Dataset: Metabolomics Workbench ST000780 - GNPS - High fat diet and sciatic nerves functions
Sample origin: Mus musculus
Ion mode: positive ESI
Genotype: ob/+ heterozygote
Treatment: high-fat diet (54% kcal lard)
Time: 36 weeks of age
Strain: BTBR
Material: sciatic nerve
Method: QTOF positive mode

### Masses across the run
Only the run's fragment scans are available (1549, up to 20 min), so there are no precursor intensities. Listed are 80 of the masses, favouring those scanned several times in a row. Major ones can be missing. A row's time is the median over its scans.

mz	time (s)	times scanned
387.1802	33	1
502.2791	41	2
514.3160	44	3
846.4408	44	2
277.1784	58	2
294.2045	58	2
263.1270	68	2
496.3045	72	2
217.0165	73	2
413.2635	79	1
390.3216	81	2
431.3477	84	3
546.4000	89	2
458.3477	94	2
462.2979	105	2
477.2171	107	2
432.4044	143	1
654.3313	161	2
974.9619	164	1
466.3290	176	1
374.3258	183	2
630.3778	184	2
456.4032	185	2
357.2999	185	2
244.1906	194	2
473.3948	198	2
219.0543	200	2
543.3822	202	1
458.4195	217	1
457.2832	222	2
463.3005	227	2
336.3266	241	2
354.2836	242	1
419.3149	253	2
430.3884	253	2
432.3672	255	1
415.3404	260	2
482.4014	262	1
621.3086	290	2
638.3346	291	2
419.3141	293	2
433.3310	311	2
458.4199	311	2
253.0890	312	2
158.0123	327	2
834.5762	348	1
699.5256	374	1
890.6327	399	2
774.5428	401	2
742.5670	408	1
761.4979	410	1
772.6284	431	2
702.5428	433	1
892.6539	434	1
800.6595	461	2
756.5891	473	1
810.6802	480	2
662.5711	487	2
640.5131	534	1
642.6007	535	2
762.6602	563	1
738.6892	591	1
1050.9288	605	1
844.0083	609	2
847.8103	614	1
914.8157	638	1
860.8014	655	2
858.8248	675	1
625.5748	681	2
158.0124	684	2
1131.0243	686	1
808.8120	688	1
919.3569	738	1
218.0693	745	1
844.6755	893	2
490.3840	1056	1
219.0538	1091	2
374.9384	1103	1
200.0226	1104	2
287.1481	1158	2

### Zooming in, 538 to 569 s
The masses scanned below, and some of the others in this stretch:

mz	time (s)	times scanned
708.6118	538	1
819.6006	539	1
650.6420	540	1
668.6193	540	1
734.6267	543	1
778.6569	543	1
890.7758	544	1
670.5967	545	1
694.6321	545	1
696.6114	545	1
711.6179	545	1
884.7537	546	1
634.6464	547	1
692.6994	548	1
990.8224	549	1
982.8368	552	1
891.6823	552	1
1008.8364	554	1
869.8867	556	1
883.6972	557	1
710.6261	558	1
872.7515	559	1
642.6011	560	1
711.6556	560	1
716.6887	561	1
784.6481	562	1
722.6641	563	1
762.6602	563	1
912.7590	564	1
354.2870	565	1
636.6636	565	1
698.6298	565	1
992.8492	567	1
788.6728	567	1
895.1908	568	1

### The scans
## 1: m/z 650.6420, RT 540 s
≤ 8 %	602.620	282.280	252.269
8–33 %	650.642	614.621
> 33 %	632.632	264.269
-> [M+H]+ of Cer 18:1;O2/24:0, C42H83NO3 (rule-based lipid annotation). Double-bond positions are not determined.
Annotated peaks: 650.642 = C42H84NO3+ precursor; 632.632 = C42H82NO2+; 614.621 = C42H80NO+; 282.280 = C18H36NO+; 264.269 = C18H34N+; 252.269 = C17H34N+

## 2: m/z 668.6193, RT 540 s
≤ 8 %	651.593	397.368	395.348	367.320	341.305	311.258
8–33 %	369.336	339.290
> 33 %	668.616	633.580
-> DG 18:1_20:0, C41H78O5, [M+NH4]+; diacylglycerol by its class-specific fragments.
Annotated peaks: 668.616 = C41H82NO5+ precursor; 651.593 = C41H79O5+; 633.580 = C41H77O4+; 397.368 = C25H49O3+; 369.336 = C23H45O3+; 339.290 = C21H39O3+; 311.258 = C19H35O3+

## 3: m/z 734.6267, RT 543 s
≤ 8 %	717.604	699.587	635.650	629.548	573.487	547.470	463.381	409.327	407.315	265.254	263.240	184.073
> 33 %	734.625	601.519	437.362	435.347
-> Lipid: TG 42:3 (C45H80O6, [M+NH4]+).
Annotated peaks: 734.625 = C45H84NO6+ precursor; 717.604 = C45H81O6+; 629.548 = C41H73O4+; 601.519 = C39H69O4+; 573.487 = C37H65O4+; 547.470 = C35H63O4+; 463.381 = C29H51O4+; 437.362 = C27H49O4+; 435.347 = C27H47O4+; 407.315 = C25H43O4+

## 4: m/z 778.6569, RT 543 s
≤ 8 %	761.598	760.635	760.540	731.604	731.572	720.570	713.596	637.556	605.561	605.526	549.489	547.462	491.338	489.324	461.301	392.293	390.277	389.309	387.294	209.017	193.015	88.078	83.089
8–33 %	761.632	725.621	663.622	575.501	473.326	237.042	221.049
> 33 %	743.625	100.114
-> Neutral losses: NH3 to 761.632, H2O + NH3 to 743.625. Formula: undetermined. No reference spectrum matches.

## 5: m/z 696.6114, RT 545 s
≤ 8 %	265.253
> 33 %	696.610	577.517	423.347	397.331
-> C42H82NO6+; most likely C42H78O6 as [M+NH4]+. No structure assigned. Likely class: Glycerolipids.
Annotated peaks: 696.610 = C42H82NO6+ precursor; 577.517 = C37H69O4+; 423.347 = C26H47O4+; 397.331 = C24H45O4+

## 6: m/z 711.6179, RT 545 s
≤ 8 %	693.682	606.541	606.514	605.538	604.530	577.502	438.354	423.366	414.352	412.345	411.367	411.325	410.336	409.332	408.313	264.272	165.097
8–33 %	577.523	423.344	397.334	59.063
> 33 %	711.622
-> Ion formula probably C42H83N2O6+. This ion alone may not settle the call.
Annotated peaks: 711.622 = C42H83N2O6+ precursor; 605.538 = C38H71NO4+•; 423.344 = C21H47N2O6+; 412.345 = C24H46NO4+; 411.325 = C23H43N2O4+; 409.332 = C25H45O4+; 397.334 = C24H45O4+

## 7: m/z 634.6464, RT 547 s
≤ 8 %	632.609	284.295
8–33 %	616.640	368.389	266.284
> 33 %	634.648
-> The ion is C42H84NO2+.
Annotated peaks: 634.648 = C42H84NO2+ precursor; 616.640 = C42H82NO+; 368.389 = C24H50NO+; 284.295 = C18H38NO+; 266.284 = C18H36N+

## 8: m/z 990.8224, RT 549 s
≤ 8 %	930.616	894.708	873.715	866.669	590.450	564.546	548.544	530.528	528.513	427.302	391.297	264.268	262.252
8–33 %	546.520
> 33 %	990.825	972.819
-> Ion formula probably C60H113NO7P+.
Annotated peaks: 990.825 = C60H113NO7P+ precursor; 972.819 = C60H111NO6P+; 873.715 = C54H98O6P+; 264.268 = C18H34N+; 262.252 = C18H32N+

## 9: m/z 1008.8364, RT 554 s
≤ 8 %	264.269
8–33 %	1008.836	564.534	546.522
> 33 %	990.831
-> C60H114NO10+; most likely C60H113NO10 as [M+H]+. No structure assigned. Likely class: Sphingolipids.
Candidates for C60H113NO10 [M+H]+, with the chance of each: CCCCCCC=CCCCCCCCCCC(=O)OC1C(OCC(NC(=O)C(O)CCCCCCCCCCCCCCCC)C(O)C=CCCCCCCCCCCCCC)OC(CO)C(O)C1O, p=0.50; other, p=0.50
Annotated peaks: 1008.836 = C60H114NO10+ precursor; 990.831 = C60H112NO9+; 564.534 = C36H70NO3+; 264.269 = C18H34N+

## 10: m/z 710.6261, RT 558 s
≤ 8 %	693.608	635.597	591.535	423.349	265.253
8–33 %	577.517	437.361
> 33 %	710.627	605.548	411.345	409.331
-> [M+NH4]+ of TG 40:1, C43H80O6 (rule-based lipid annotation). Sum composition; the individual chains are not resolved.
Annotated peaks: 710.627 = C43H84NO6+ precursor; 605.548 = C39H73O4+; 591.535 = C38H71O4+; 577.517 = C37H69O4+; 437.361 = C27H49O4+; 423.349 = C26H47O4+; 411.345 = C25H47O4+; 409.331 = C25H45O4+; 265.253 = C18H33O+

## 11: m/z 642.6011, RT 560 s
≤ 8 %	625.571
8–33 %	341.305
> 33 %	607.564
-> Ion formula probably C39H80NO5+.
Annotated peaks: 607.564 = C39H75O4+; 341.305 = C21H41O3+

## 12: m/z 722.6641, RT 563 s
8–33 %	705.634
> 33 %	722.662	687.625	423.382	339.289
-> Level 3: DG 18:1_24:1 | C45H84O5 | [M+NH4]+.
Annotated peaks: 722.662 = C45H88NO5+ precursor; 423.382 = C27H51O3+; 339.289 = C21H39O3+

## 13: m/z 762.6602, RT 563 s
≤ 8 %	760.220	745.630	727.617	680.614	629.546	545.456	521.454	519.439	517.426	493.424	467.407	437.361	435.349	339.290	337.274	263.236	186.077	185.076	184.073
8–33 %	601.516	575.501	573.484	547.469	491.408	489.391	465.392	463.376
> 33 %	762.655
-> Lipid: TG 44:3 (C47H84O6, [M+NH4]+).
Annotated peaks: 762.655 = C47H88NO6+ precursor; 601.516 = C39H69O4+; 575.501 = C37H67O4+; 545.456 = C35H61O4+; 521.454 = C33H61O4+; 519.439 = C33H59O4+; 517.426 = C33H57O4+; 493.424 = C31H57O4+; 491.408 = C31H55O4+; 467.407 = C29H55O4+; 465.392 = C29H53O4+; 463.376 = C29H51O4+; 263.236 = C18H31O+

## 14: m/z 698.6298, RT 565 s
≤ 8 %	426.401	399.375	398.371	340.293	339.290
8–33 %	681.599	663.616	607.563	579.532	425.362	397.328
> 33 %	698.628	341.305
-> The ion is C42H84NO6+. Likely class: Glycerolipids.
Annotated peaks: 698.628 = C42H84NO6+ precursor; 579.532 = C37H71O4+; 425.362 = C26H49O4+; 341.305 = C21H41O3+

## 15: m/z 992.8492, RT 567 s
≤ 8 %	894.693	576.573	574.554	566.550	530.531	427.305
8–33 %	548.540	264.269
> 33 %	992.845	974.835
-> C60H114NO9+; most likely C60H113NO9 as [M+H]+. No structure assigned. Likely class: Sphingolipids.
Candidates for C60H113NO9 [M+H]+, with the chance of each: CCCCCCCCC=CCCCCCCCC(=O)OCC1OC(OCC(NC(=O)CCCCCCCCCCCCCCCCC)C(O)C=CCCCCCCCCCCCCC)C(O)C(O)C1O (in silico), p=0.09; CCCCCCC=CCCCCCCCCCC(=O)OC1C(OCC(NC(=O)CCCCCCCCCCCCCCCCC)C(O)C=CCCCCCCCCCCCCC)OC(CO)C(O)C1O (in silico), p=0.06; other, p=0.85
Annotated peaks: 992.845 = C60H114NO9+ precursor; 974.835 = C60H112NO8+; 574.554 = C38H72NO2+; 548.540 = C36H70NO2+; 264.269 = C18H34N+

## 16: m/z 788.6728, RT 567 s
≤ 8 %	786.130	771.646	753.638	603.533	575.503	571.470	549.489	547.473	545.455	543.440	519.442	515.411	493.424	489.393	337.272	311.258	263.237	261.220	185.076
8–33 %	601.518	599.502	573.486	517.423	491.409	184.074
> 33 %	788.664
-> Level 3: TG 46:4 | C49H86O6 | [M+NH4]+. Sum composition; the individual chains are not resolved.
Annotated peaks: 753.638 = C49H85O5+; 603.533 = C39H71O4+; 601.518 = C39H69O4+; 599.502 = C39H67O4+; 575.503 = C37H67O4+; 573.486 = C37H65O4+; 571.470 = C37H63O4+; 547.473 = C35H63O4+; 545.455 = C35H61O4+; 543.440 = C35H59O4+; 519.442 = C33H59O4+; 517.423 = C33H57O4+; 515.411 = C33H55O4+; 493.424 = C31H57O4+; 491.409 = C31H55O4+; 489.393 = C31H53O4+; 311.258 = C19H35O3+; 263.237 = C18H31O+

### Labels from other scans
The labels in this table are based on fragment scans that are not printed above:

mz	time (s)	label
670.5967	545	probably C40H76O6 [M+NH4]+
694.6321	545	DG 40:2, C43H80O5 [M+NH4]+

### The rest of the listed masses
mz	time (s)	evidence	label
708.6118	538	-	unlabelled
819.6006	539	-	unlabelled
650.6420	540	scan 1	Cer 18:1;O2/24:0, C42H83NO3 [M+H]+
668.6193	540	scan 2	DG 18:1_20:0, C41H78O5 [M+NH4]+
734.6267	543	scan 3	TG 42:3, C45H80O6 [M+NH4]+
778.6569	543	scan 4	unlabelled
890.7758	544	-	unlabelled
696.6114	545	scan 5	probably C42H78O6 [M+NH4]+
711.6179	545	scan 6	tentatively C42H83N2O6+
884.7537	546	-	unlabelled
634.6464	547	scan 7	C42H84NO2+
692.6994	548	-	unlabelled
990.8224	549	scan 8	tentatively C60H113NO7P+
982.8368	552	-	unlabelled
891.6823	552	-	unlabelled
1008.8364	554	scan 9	probably C60H113NO10 [M+H]+
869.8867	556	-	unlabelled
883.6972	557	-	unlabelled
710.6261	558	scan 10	TG 40:1, C43H80O6 [M+NH4]+
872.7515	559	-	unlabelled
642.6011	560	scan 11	tentatively C39H80NO5+
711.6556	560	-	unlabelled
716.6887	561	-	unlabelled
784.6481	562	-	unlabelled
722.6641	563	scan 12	DG 18:1_24:1, C45H84O5 [M+NH4]+
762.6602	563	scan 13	TG 44:3, C47H84O6 [M+NH4]+
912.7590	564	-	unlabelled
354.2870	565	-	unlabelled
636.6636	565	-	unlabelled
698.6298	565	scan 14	C42H84NO6+
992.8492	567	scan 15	probably C60H113NO9 [M+H]+
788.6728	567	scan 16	TG 46:4, C49H86O6 [M+NH4]+
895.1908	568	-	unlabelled